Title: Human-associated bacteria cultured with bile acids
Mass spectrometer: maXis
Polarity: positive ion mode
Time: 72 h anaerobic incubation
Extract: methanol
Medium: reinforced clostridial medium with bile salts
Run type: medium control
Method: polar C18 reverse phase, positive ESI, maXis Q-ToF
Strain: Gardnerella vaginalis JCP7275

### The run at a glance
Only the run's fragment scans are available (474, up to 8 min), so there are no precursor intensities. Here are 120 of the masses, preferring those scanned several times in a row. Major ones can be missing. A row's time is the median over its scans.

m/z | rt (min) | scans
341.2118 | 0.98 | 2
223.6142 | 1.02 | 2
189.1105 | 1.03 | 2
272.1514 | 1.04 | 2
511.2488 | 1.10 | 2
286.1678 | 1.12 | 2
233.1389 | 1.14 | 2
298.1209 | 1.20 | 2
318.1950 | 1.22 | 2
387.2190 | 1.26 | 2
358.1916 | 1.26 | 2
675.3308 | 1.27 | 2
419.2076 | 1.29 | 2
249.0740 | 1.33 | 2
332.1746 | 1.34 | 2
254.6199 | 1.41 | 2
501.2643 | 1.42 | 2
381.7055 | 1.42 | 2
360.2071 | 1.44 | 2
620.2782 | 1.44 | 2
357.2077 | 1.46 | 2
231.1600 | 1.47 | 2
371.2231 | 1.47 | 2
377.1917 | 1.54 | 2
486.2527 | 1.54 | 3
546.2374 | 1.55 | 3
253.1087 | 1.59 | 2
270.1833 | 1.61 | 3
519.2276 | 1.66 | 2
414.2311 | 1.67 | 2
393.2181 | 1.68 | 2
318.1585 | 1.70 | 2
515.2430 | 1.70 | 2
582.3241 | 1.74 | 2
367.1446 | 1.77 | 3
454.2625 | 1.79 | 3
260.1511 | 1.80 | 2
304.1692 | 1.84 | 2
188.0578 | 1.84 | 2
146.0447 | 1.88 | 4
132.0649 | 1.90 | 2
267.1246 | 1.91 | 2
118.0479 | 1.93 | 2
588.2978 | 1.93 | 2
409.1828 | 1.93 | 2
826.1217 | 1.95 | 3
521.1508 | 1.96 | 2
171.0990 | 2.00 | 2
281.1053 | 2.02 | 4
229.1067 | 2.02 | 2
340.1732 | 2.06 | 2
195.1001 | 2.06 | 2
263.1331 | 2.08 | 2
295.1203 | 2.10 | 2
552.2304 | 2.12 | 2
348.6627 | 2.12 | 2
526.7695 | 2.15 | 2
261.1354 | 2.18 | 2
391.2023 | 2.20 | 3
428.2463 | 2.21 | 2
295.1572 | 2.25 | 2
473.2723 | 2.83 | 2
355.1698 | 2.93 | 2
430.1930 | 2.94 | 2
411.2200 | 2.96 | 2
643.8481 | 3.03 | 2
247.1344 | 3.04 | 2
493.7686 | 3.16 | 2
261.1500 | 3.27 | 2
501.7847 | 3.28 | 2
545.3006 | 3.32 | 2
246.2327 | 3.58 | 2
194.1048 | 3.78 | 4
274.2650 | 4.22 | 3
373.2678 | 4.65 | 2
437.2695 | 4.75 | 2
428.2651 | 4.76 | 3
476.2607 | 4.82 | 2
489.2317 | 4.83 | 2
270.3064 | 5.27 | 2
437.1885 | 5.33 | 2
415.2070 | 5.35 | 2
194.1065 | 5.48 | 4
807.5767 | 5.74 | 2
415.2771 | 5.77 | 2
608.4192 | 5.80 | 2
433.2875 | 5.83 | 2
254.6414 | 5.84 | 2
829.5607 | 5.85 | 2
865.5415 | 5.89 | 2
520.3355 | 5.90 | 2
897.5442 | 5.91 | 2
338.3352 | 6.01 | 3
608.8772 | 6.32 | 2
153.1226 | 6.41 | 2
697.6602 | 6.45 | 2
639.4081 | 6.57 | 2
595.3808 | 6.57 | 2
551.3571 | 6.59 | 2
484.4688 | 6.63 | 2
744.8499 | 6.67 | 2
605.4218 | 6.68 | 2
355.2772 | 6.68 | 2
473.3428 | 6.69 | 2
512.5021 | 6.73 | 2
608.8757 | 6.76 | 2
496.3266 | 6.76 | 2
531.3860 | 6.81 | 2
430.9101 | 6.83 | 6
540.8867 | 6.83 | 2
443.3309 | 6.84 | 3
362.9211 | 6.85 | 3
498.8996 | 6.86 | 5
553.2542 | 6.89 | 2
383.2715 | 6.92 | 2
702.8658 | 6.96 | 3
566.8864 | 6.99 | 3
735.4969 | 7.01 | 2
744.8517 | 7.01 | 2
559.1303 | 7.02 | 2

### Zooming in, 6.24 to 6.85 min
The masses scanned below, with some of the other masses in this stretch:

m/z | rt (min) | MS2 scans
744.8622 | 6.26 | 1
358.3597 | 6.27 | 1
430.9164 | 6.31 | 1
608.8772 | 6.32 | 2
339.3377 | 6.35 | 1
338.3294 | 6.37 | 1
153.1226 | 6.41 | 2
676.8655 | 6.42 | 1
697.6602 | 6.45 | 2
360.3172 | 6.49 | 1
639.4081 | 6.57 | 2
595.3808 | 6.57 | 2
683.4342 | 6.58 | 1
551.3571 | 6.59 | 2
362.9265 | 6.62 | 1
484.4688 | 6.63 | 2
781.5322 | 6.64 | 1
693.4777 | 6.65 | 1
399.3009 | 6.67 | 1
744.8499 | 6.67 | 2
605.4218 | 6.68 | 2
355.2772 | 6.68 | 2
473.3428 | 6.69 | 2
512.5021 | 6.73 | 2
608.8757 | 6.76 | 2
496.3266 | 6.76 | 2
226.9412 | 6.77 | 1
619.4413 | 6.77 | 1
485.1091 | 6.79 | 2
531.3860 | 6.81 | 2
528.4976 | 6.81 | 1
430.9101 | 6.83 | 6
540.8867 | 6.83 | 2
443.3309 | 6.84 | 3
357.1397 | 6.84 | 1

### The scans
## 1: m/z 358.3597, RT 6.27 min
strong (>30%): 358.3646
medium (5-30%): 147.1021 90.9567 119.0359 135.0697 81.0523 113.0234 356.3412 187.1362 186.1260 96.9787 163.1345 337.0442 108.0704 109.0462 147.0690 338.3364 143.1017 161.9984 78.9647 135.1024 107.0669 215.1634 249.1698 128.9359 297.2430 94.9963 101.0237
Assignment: Low-mass fragments fit 147.1021 C7H15O3+, 135.1024 C6H15O3+, 113.0234 C5H5O3+, 101.0237 C4H5O3+. No confident formula. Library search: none.

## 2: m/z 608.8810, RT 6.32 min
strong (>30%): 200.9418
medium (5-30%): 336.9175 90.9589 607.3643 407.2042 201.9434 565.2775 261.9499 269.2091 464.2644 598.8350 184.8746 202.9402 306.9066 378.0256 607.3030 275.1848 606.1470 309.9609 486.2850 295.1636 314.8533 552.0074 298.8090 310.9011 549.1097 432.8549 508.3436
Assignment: Likely inorganic or metal-containing ion. This scan alone may not settle the call. (p = 0.66)

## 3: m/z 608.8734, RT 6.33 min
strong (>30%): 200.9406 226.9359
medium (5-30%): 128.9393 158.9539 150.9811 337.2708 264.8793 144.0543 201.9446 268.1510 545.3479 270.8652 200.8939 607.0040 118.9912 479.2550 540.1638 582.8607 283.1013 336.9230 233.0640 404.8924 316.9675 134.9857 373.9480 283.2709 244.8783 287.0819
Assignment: Likely inorganic or metal-containing ion. (p = 0.65)

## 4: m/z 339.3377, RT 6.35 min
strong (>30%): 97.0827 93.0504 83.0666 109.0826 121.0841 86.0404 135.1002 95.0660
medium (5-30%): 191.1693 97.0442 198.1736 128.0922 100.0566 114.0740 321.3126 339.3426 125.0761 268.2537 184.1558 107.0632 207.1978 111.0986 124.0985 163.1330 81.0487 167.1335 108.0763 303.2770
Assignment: Ion formula probably C21H43N2O+. This scan alone may not settle the call. Some main peaks are unassigned, so the spectrum may be mixed.

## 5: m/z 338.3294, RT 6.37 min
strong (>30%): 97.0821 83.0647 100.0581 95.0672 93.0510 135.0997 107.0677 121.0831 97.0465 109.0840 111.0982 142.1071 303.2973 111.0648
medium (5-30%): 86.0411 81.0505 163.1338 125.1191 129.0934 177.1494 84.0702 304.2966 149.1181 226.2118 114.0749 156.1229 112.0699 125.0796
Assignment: No confident formula. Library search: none.

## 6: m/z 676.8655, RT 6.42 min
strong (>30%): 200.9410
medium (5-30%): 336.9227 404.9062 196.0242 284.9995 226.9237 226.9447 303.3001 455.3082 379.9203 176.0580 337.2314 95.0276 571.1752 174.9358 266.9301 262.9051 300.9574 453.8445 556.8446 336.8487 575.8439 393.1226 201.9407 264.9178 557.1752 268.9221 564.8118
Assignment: Likely inorganic or metal-containing ion. (p = 0.65)

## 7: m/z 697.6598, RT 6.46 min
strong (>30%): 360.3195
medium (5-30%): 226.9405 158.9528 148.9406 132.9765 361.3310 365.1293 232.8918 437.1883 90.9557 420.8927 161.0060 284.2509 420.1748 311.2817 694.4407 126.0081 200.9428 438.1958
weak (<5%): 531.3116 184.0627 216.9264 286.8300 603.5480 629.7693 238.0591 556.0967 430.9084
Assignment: Composition C44H86N2NaO2+; not identified further. This scan alone may not settle the call. Some main peaks are unassigned, so the spectrum may be mixed.

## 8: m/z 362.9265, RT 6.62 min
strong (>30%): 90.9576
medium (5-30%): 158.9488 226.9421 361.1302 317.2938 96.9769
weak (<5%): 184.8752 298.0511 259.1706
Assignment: Likely salt cluster ion. (p = 0.80)

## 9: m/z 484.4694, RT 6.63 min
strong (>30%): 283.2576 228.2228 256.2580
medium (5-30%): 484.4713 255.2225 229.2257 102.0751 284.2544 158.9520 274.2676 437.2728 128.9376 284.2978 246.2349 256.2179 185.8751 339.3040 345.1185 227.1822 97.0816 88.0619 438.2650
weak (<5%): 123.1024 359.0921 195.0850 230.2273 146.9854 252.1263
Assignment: Ion formula probably C30H62NO3+. This scan alone may not settle the call. Some main peaks are unassigned, so the spectrum may be mixed.

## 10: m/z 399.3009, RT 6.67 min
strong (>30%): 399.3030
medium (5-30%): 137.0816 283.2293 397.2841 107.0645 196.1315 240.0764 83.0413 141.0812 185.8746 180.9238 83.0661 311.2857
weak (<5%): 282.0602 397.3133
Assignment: Ion formula probably C25H39N2O2+. This scan alone may not settle the call.

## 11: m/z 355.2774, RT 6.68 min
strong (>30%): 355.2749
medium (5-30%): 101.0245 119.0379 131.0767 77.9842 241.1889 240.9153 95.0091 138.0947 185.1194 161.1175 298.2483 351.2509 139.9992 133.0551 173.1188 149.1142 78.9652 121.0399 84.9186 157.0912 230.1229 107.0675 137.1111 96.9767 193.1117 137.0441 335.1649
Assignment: No confident formula. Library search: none.

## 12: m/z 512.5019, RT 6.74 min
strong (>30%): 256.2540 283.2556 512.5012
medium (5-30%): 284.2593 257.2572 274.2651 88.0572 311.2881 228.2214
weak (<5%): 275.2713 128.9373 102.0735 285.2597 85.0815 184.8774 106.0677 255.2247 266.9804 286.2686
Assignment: Ion formula probably C32H66NO3+. This scan alone may not settle the call. Some main peaks are unassigned, so the spectrum may be mixed.

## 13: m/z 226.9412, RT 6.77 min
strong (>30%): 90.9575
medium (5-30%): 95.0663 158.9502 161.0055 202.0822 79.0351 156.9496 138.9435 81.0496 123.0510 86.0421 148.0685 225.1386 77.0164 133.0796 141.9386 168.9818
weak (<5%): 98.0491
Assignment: Ion formula probably C8HCl2N2O2+.

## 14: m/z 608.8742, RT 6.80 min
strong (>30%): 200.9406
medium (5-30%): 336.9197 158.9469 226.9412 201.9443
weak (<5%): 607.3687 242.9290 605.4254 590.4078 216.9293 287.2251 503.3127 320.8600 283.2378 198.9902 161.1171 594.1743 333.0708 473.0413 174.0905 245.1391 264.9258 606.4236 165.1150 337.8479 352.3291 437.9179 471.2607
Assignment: Reads as salt cluster ion (C7H9N2O18Na7K+). This scan alone may not settle the call. (p = 0.73)

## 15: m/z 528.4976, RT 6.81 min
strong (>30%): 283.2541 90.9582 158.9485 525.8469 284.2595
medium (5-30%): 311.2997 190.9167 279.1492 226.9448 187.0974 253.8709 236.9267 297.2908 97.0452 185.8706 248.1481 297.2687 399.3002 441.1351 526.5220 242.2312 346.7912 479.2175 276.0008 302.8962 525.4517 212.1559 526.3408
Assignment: Ion formula probably C32H66NO4+. This scan alone may not settle the call. Some main peaks are unassigned, so the spectrum may be mixed.

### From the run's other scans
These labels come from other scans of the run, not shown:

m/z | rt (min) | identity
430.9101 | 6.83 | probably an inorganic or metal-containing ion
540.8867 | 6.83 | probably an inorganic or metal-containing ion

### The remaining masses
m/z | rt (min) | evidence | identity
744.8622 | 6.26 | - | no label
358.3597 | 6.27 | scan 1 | no label
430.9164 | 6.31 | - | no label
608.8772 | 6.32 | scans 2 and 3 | probably an inorganic or metal-containing ion
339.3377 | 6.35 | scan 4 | tentatively C21H43N2O+ (the spectrum may be mixed)
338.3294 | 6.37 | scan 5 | no label
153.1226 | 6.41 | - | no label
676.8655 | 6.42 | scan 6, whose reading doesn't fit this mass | no label
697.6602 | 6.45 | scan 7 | probably C44H86N2NaO2+ (the spectrum may be mixed)
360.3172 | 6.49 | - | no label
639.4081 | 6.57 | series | probably a PEG-type polymer or detergent, one of a series 44.026 Da apart in neutral mass
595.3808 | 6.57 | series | probably a PEG-type polymer or detergent, one of a series 44.026 Da apart in neutral mass
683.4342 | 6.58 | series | probably a PEG-type polymer or detergent, one of a series 44.026 Da apart in neutral mass
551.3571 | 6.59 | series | probably a PEG-type polymer or detergent, one of a series 44.026 Da apart in neutral mass
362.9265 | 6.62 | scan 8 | probably a salt cluster ion
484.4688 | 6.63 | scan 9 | tentatively C30H62NO3+ (the spectrum may be mixed)
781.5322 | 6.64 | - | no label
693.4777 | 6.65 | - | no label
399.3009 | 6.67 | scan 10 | tentatively C25H39N2O2+
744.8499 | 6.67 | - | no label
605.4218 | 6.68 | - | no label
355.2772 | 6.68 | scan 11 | no label
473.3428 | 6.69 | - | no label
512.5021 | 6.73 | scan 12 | tentatively C32H66NO3+ (the spectrum may be mixed)
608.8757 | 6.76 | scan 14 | probably a salt cluster ion
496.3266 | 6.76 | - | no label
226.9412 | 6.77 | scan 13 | tentatively C8HCl2N2O2+
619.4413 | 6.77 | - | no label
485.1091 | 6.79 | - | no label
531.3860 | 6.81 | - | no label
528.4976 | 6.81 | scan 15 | tentatively C32H66NO4+ (the spectrum may be mixed)
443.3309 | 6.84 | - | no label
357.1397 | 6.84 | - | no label